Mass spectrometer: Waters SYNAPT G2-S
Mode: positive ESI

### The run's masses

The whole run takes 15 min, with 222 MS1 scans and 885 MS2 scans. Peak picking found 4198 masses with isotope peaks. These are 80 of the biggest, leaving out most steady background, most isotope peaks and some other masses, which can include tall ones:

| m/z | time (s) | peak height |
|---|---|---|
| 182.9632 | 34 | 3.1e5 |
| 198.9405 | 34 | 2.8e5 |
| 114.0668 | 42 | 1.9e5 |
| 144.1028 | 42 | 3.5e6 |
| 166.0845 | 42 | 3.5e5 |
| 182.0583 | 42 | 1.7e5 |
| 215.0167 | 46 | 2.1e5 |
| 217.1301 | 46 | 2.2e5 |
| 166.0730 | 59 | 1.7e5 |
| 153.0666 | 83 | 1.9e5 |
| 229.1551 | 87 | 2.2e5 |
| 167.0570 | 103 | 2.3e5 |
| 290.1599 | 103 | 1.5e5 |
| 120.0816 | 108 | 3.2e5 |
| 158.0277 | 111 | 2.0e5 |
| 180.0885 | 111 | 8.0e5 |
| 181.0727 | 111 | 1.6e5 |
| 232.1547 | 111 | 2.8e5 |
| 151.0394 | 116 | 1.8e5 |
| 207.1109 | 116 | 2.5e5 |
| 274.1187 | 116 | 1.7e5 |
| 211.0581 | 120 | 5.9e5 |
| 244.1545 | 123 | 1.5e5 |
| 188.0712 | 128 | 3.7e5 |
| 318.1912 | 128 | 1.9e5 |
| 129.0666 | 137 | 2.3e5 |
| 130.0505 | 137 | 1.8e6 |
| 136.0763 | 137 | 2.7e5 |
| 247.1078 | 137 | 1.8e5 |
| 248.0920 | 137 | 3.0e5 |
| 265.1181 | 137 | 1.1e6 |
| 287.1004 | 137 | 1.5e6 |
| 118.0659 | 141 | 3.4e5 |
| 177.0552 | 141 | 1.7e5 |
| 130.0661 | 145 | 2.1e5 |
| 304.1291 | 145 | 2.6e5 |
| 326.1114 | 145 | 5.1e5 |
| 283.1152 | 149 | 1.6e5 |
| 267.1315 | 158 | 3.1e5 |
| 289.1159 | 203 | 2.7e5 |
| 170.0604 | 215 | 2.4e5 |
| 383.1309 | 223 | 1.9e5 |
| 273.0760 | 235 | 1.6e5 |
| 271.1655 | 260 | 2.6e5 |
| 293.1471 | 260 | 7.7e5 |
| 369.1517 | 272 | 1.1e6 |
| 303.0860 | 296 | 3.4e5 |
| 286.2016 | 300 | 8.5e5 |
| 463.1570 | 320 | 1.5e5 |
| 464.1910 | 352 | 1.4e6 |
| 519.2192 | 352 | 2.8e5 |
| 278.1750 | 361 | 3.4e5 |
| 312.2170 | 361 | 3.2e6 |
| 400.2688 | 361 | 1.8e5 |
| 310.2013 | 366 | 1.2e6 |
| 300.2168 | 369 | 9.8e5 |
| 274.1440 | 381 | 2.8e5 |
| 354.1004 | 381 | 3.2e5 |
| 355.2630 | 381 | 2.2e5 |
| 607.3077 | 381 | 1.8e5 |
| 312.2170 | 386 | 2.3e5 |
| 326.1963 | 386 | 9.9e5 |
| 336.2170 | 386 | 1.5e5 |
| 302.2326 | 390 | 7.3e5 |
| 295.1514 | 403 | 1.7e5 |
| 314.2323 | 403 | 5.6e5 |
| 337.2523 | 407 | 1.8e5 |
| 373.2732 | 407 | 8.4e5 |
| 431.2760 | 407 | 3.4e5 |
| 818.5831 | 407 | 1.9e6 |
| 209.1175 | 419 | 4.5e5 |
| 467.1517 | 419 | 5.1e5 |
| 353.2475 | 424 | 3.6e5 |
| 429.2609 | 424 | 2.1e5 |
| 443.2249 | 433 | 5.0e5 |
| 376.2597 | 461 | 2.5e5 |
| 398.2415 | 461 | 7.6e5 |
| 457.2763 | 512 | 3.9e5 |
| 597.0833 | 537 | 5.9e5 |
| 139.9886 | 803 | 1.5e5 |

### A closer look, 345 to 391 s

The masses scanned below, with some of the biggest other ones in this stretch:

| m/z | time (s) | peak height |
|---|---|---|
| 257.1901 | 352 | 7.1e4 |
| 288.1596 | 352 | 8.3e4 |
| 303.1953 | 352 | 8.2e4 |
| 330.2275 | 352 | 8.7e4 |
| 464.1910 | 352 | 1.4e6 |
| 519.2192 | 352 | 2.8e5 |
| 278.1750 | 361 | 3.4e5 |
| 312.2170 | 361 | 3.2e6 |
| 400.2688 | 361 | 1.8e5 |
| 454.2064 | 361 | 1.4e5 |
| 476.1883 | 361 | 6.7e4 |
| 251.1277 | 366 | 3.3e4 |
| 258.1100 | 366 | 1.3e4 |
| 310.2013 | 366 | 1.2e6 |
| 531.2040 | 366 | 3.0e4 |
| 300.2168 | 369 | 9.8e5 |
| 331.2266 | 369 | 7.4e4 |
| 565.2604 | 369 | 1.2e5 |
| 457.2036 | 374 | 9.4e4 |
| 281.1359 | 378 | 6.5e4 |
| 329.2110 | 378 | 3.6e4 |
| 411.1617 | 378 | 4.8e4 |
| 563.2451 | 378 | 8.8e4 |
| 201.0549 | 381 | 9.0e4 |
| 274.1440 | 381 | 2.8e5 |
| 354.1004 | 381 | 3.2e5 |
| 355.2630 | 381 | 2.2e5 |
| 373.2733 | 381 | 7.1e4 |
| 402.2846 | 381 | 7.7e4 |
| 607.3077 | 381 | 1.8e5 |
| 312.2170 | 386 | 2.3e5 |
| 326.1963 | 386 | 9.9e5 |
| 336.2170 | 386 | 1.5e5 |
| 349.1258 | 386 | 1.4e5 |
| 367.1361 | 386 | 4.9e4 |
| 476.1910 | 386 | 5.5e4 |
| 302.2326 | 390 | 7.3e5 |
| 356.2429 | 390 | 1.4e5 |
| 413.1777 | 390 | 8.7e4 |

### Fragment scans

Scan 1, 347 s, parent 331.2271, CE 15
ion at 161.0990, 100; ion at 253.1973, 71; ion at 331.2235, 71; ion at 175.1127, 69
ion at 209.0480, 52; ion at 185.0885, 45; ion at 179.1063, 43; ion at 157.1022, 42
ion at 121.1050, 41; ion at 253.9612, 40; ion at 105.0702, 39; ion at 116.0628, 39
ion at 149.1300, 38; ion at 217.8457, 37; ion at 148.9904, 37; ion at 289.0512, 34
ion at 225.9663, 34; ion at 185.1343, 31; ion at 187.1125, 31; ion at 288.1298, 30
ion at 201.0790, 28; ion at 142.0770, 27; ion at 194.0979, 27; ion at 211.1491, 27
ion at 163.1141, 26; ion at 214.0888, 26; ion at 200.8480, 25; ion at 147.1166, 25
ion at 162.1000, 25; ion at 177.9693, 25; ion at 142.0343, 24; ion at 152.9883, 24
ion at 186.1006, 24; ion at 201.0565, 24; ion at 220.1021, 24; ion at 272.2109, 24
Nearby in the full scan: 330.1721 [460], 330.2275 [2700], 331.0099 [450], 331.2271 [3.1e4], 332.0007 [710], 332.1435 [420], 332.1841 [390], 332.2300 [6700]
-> Tentative composition C21H31O3+. Some main peaks are unassigned, so the spectrum may be mixed.

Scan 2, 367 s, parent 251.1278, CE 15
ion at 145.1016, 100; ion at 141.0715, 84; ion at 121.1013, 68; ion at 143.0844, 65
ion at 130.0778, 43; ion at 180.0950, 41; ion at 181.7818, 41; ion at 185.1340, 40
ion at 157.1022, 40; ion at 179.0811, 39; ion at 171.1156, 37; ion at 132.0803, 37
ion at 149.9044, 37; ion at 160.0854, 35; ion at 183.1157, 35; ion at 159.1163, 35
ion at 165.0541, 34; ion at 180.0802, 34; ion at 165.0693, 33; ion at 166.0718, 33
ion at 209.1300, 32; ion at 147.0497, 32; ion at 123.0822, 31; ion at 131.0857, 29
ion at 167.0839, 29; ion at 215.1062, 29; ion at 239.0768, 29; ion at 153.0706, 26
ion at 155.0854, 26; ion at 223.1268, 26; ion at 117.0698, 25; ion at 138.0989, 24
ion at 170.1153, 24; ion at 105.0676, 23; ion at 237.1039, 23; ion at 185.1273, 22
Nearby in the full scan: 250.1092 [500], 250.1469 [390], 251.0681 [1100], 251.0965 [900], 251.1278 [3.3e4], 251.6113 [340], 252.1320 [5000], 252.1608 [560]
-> Ion C14H19O4+, likely [M+H]+ of C14H18O4; structure open.

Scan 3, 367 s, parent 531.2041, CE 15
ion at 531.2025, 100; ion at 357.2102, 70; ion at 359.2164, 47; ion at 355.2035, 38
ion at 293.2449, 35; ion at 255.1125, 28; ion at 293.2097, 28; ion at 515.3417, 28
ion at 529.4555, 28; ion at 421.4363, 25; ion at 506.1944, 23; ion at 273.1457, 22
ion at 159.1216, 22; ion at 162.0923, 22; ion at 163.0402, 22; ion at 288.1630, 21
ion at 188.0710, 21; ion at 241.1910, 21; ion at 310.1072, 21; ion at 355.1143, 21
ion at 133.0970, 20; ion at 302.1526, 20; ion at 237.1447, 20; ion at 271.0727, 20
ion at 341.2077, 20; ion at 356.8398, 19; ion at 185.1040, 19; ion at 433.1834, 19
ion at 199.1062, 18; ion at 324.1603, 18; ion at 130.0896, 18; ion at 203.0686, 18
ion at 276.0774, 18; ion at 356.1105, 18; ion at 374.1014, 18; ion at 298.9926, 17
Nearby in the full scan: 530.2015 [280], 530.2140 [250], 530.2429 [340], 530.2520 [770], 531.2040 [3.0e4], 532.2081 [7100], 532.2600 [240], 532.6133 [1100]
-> Composition C22H36NaO13+; not identified further. This scan alone may not settle the call.

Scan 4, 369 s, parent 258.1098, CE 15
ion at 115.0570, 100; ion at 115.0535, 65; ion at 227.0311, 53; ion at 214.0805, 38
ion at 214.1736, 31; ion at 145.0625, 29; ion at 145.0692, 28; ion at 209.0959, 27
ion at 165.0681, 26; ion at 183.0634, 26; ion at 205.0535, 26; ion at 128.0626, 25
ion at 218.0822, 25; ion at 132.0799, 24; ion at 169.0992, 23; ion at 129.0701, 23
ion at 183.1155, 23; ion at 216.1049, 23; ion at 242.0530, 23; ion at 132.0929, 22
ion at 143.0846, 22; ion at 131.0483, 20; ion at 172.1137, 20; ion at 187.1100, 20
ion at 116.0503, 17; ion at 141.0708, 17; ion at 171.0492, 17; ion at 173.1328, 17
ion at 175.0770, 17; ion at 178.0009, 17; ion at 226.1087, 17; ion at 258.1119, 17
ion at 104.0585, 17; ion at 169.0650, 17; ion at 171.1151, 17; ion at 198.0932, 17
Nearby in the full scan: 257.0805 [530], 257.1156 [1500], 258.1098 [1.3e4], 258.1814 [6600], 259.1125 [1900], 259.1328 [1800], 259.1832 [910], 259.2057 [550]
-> Fragments with one fitting formula: 129.0701 C10H9+, 116.0503 C8H6N+.

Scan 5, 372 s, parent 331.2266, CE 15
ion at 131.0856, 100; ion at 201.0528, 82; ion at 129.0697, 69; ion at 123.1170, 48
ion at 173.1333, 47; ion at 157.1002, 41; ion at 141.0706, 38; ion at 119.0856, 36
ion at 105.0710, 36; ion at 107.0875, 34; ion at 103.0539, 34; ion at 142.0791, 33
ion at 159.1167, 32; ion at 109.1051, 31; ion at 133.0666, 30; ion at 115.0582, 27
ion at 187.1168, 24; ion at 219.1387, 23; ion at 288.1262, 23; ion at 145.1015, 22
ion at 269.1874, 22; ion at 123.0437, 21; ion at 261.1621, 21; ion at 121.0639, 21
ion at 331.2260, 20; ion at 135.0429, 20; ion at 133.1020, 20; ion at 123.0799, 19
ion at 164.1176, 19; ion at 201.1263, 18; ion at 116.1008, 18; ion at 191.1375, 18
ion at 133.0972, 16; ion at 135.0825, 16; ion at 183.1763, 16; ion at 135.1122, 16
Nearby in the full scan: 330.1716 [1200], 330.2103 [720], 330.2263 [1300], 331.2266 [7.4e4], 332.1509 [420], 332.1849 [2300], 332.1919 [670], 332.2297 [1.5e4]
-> Tentative composition C21H31O3+. (p = 0.87).
Peaks: 103.0539 C8H7+; 105.0710 C8H9+; 119.0856 C9H11+; 121.0639 C8H9O+; 123.0437 C7H7O2+; 123.0799 C8H11O+; 123.1170 C9H15+; 129.0697 C10H9+; 131.0856 C10H11+; 133.1020 C10H13+ loss of C11H18O3; 135.0429 C8H7O2+ loss of C13H24O; 141.0706 C11H9+ loss of C10H22O3; 145.1015 C11H13+ loss of C10H18O3; 157.1002 C12H13+ loss of C9H18O3; 159.1167 C12H15+ loss of C9H16O3; 173.1333 C13H17+ loss of C8H14O3; 201.1263 C14H17O+ loss of C7H14O2; 219.1387 C14H19O2+ loss of C7H12O; 261.1621 C20H21+; 331.2260 precursor

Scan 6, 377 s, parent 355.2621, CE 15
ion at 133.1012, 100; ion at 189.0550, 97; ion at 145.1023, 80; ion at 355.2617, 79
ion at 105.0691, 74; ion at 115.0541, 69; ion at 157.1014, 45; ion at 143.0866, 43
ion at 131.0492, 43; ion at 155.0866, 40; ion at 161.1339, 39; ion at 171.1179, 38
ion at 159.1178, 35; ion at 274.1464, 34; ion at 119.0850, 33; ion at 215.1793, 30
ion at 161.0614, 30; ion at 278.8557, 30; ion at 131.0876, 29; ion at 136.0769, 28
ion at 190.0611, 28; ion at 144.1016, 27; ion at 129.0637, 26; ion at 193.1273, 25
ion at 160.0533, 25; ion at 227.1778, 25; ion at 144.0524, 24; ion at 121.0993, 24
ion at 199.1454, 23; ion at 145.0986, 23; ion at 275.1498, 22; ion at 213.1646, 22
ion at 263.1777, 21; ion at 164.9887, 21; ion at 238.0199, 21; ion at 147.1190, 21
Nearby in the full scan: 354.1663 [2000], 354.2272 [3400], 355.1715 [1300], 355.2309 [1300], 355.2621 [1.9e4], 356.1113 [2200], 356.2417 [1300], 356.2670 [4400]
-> Tentative composition C24H35O2+. This spectrum alone may not be enough to confirm it. (p = 0.56).
Peaks: 105.0691 C8H9+; 115.0541 C9H7+; 119.0850 C9H11+; 131.0492 C9H7O+; 133.1012 C10H13+; 143.0866 C11H11+; 145.1023 C11H13+; 155.0866 C12H11+; 157.1014 C12H13+ loss of C12H22O2; 159.1178 C12H15+ loss of C12H20O2; 161.1339 C12H17+ loss of C12H18O2; 171.1179 C13H15+ loss of C11H20O2; 213.1646 C16H21+ loss of C8H14O2; 215.1793 C16H23+ loss of C8H12O2; 227.1778 C17H23+ loss of C7H12O2; 355.2617 precursor

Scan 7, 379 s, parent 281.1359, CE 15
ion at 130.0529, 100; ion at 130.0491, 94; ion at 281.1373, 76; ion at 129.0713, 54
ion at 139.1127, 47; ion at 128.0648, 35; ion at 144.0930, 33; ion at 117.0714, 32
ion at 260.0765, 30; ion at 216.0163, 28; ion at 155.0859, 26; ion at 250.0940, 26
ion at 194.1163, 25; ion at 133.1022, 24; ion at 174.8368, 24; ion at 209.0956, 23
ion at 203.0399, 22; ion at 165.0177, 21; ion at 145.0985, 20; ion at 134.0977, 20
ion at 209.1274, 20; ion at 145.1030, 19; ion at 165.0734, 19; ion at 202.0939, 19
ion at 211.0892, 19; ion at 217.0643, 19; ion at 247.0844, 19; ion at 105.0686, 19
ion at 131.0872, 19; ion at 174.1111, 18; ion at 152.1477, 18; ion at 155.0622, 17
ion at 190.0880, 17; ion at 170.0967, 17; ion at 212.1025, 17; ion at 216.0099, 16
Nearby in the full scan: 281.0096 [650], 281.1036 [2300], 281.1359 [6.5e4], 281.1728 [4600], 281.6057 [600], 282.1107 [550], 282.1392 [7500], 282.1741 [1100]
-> Mass differences fit CH5N to 250.0940. Fragments with one fitting formula: 170.0967 C12H12N+, 155.0859 C12H11+, 139.1127 C9H15O+.

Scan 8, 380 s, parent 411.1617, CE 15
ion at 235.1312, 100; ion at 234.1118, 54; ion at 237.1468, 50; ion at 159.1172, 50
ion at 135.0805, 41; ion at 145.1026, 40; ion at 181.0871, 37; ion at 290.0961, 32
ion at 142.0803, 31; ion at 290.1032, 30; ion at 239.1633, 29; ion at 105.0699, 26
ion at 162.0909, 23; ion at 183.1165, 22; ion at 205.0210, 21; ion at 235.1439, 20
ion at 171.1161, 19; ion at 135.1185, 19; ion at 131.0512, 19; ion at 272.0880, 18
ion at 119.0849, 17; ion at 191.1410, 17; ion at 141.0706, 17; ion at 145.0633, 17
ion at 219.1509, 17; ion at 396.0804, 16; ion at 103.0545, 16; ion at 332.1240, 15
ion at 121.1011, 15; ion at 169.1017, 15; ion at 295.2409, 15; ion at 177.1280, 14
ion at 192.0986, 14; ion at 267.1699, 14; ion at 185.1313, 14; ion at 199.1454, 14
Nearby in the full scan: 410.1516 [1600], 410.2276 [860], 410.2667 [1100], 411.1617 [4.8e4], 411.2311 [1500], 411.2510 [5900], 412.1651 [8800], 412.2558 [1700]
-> Mass differences fit C6H8O6 to 235.1312. Fragments with one fitting formula: 169.1017 C13H13+, 159.1172 C12H15+, 141.0706 C11H9+, 121.1011 C9H13+, 105.0699 C8H9+, 103.0545 C8H7+.

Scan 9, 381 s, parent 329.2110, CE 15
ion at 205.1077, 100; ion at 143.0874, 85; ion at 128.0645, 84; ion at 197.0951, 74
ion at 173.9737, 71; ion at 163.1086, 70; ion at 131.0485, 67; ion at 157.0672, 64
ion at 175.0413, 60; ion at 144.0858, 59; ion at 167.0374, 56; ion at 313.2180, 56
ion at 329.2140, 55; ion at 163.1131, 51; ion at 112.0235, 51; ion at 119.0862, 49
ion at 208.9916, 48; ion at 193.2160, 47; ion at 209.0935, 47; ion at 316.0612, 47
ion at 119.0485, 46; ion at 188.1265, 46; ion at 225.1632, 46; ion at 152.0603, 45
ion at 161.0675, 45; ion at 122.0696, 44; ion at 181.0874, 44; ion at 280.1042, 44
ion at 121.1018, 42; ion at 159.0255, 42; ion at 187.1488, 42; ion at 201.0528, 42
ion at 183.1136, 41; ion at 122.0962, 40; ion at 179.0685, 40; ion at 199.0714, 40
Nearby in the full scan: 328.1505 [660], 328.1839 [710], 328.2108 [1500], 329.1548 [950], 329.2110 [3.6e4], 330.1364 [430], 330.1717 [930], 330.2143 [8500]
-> Tentative composition C21H29O3+. Some main peaks are unassigned, so the spectrum may be mixed.

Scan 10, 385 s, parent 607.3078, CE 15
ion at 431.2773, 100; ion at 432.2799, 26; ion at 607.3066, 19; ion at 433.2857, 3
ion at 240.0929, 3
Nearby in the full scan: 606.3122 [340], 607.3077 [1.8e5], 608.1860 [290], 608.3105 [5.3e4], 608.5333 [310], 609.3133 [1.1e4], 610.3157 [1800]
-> Tentatively Cholic acid glucuronide, CC(CCC(=O)O)C1CCC2C3C(O)CC4CC(OC5OC(C(=O)O)C(O)C(O)C5O)CCC4(C)C3CC(O)C12C or a related isomer (C30H48O11, [M+Na]+). (p = 0.51).
Peaks: 431.2773 C24H40NaO5+ loss of C6H8O6; 607.3066 precursor

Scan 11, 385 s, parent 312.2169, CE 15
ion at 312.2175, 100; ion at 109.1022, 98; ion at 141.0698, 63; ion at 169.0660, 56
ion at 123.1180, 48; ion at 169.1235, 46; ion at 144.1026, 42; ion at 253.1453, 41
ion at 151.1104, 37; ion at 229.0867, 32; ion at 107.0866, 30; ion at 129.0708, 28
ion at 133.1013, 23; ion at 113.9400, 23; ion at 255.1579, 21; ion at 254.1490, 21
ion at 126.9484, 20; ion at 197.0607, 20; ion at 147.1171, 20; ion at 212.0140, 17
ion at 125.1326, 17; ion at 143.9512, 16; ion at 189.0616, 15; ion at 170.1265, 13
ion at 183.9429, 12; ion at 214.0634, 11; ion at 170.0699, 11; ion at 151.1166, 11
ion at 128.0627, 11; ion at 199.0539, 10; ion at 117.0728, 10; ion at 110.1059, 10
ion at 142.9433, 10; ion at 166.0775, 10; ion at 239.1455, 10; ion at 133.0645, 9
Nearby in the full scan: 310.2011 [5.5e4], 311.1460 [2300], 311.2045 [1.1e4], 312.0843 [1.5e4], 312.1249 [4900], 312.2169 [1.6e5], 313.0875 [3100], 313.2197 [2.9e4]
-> Tentative composition C17H30NO4+. (p = 0.84).
Peaks: 107.0866 C8H11+; 109.1022 C8H13+; 123.1180 C9H15+ loss of C8H15NO4; 125.1326 C9H17+ loss of C8H13NO4; 129.0708 C10H9+; 133.0645 C9H9O+; 133.1013 C10H13+ loss of C7H17NO4; 141.0698 C11H9+; 144.1026 C7H14NO2+ loss of C10H16O2; 147.1171 C11H15+ loss of C6H15NO4; 169.0660 C12H9O+; 169.1235 C10H17O2+ loss of C7H13NO2; 253.1453 C14H21O4+ loss of C3H9N; 255.1579 C14H23O4+ loss of C3H7N; 312.2175 precursor

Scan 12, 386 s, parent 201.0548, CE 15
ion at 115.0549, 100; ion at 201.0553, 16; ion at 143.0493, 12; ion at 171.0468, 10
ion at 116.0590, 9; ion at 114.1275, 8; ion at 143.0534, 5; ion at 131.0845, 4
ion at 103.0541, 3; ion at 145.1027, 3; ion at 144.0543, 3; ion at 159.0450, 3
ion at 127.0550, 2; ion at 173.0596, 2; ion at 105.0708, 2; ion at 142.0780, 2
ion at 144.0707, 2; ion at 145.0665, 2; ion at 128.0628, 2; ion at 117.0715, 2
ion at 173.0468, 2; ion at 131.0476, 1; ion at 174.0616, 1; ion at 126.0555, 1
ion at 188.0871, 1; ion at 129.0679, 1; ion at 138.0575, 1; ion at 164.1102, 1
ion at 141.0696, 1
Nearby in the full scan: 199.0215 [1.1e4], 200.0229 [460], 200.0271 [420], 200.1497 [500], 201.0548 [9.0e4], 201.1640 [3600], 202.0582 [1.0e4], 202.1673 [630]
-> Composition C12H9O3+; not identified further. This scan alone may not settle the call. (p = 0.91).
Ranked candidates for C12H10O4 [M+H-H2O]+: 19% Piperic Acid, O=C(O)C=CC=Cc1ccc2c(c1)OCO2; 81% none of these
Peaks: 115.0549 C9H7+ loss of C3H2O3; 143.0493 C10H7O+ loss of C2H2O2; 201.0553 precursor

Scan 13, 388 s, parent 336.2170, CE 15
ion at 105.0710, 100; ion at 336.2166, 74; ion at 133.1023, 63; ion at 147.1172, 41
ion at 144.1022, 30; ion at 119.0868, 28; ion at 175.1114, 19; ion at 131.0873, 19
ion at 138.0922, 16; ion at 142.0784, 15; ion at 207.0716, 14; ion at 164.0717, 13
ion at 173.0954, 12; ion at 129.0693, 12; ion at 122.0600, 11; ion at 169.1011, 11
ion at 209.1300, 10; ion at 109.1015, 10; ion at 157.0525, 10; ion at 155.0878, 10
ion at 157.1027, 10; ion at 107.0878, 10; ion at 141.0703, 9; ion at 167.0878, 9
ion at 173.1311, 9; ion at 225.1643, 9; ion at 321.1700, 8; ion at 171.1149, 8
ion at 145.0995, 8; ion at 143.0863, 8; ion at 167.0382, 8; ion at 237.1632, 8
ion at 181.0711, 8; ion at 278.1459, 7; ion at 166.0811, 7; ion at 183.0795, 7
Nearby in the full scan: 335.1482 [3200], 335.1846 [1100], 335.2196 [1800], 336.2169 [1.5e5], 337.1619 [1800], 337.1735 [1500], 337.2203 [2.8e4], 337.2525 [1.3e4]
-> Tentative composition C19H30NO4+. (p = 0.87).
Peaks: 105.0710 C8H9+; 109.1015 C8H13+; 119.0868 C9H11+; 122.0600 C7H8NO+; 129.0693 C10H9+; 133.1023 C10H13+; 138.0922 C8H12NO+ loss of C11H18O3; 141.0703 C11H9+; 143.0863 C11H11+ loss of C8H19NO4; 144.1022 C7H14NO2+ loss of C12H16O2; 147.1172 C11H15+ loss of C8H15NO4; 157.1027 C12H13+ loss of C7H17NO4; 164.0717 C9H10NO2+ loss of C10H20O2; 169.1011 C13H13+; 173.0954 C12H13O+ loss of C7H17NO3; 175.1114 C12H15O+ loss of C7H15NO3; 183.0795 C13H11O+; 225.1643 C17H21+; 237.1632 C18H21+; 336.2166 precursor

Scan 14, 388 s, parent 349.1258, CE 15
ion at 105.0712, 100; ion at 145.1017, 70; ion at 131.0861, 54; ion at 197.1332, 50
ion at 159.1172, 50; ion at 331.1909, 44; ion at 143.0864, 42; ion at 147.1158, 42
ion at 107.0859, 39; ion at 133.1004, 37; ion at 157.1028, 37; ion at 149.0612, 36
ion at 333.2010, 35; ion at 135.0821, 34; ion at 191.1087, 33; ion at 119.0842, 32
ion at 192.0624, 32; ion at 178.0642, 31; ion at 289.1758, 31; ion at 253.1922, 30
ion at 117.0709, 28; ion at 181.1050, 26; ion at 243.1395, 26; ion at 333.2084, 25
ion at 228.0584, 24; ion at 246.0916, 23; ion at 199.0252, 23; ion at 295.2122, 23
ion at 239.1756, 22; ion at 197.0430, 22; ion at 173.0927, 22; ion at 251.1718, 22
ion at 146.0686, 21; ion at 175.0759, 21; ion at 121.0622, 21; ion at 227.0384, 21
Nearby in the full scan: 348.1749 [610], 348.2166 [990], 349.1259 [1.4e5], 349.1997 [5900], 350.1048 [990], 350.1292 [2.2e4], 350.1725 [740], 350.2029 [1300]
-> Tentative composition C18H21O7+. This spectrum alone may not be enough to confirm it. (p = 0.65).
Peaks: 105.0712 C8H9+; 107.0859 C8H11+; 117.0709 C9H9+; 119.0842 C9H11+; 131.0861 C10H11+; 133.1004 C10H13+; 143.0864 C11H11+; 145.1017 C11H13+; 147.1158 C11H15+; 149.0612 C9H9O2+; 159.1172 C12H15+ loss of C6H6O7; 175.0759 C11H11O2+ loss of C7H10O5; 197.0430 C9H9O5+ loss of C9H12O2; 197.1332 C15H17+ loss of C3H4O7; 199.0252 C8H7O6+ loss of C10H14O; 243.1395 C16H19O2+ loss of C2H2O5

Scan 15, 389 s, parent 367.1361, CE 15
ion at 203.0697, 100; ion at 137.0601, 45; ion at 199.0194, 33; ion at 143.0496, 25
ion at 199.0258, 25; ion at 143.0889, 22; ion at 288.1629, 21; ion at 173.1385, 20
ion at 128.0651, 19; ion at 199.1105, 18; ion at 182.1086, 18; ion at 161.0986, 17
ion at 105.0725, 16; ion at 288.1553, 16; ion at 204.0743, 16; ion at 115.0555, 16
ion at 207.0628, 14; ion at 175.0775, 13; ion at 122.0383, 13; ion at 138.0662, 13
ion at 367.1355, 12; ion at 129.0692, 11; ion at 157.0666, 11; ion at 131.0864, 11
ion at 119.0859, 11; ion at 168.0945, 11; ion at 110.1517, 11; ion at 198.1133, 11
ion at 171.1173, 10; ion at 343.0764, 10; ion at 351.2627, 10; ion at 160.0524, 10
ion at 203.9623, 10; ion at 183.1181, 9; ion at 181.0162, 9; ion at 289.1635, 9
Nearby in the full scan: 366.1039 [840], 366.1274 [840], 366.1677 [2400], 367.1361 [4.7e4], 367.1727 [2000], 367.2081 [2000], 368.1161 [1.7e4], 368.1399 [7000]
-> Fragments with one fitting formula: 173.1385 C7H17N4O+, 171.1173 C13H15+, 131.0864 C10H11+, 119.0859 C9H11+, 115.0555 C9H7+.

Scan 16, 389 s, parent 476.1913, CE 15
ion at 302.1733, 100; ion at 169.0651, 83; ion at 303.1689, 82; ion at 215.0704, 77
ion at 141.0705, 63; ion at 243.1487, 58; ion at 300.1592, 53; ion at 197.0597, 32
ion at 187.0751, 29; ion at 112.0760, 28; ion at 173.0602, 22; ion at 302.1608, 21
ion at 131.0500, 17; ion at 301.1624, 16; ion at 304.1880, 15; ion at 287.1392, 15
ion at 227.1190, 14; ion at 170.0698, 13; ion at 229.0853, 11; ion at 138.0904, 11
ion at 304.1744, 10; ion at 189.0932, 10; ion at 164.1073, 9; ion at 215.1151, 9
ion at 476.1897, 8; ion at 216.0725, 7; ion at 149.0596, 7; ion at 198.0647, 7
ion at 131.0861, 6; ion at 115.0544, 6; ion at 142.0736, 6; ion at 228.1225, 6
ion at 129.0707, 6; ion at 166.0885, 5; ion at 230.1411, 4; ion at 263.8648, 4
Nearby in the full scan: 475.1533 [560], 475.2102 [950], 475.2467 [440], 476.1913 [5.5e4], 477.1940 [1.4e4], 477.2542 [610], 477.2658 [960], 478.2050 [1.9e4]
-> Tentative composition C24H30NO9+. (p = 0.59).
Peaks: 112.0760 C6H10NO+; 115.0544 C9H7+; 129.0707 C10H9+; 131.0500 C9H7O+; 131.0861 C10H11+; 138.0904 C8H12NO+; 141.0705 C11H9+; 149.0596 C9H9O2+; 164.1073 C10H14NO+; 169.0651 C12H9O+; 173.0602 C11H9O2+; 187.0751 C12H11O2+; 197.0597 C13H9O2+; 215.0704 C13H11O3+; 229.0853 C14H13O3+; 300.1592 C18H22NO3+ loss of C6H8O6; 302.1608 C14H24NO6+ loss of C10H6O3; 476.1897 precursor

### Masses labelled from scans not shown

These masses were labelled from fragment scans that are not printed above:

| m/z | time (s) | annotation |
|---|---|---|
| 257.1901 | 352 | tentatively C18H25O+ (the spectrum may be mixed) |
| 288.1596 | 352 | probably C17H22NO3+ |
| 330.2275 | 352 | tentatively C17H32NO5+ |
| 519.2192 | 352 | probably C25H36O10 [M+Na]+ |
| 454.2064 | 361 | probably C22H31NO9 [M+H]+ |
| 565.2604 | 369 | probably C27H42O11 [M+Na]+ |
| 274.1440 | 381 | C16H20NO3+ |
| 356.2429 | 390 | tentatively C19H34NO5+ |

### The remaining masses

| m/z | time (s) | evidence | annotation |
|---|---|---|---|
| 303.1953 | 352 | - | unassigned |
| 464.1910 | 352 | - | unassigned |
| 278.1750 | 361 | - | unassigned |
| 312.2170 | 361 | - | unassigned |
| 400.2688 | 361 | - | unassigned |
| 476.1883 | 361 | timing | probably [M+Na]+ of the molecule that gives 454.2064 (C22H31NO9) |
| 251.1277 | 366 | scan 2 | probably C14H18O4 [M+H]+ |
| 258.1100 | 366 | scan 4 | unassigned |
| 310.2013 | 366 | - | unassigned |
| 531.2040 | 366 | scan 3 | probably C22H36NaO13+ |
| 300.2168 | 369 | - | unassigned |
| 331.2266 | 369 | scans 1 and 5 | tentatively C21H31O3+ (the spectrum may be mixed) |
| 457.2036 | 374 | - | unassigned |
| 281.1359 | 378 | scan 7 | unassigned |
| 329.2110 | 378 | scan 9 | tentatively C21H29O3+ (the spectrum may be mixed) |
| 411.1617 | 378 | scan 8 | unassigned |
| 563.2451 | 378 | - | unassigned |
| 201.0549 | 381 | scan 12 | probably C12H9O3+ |
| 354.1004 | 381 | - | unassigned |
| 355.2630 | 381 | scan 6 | tentatively C24H35O2+ |
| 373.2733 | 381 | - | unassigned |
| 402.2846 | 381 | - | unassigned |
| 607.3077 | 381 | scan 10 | tentatively Cholic acid glucuronide or an isomer, C30H48O11 [M+Na]+ |
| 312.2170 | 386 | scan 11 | tentatively C17H30NO4+ |
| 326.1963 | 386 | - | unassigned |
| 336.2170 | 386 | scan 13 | tentatively C19H30NO4+ |
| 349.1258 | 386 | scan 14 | tentatively C18H21O7+ |
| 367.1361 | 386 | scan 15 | unassigned |
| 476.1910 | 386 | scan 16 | tentatively C24H30NO9+ |
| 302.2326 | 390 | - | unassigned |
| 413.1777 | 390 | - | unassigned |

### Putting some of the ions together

- At 361 s, 2 masses probably come from one molecule, C22H31NO9: 454.2064 [M+H]+ and 476.1883 [M+Na]+.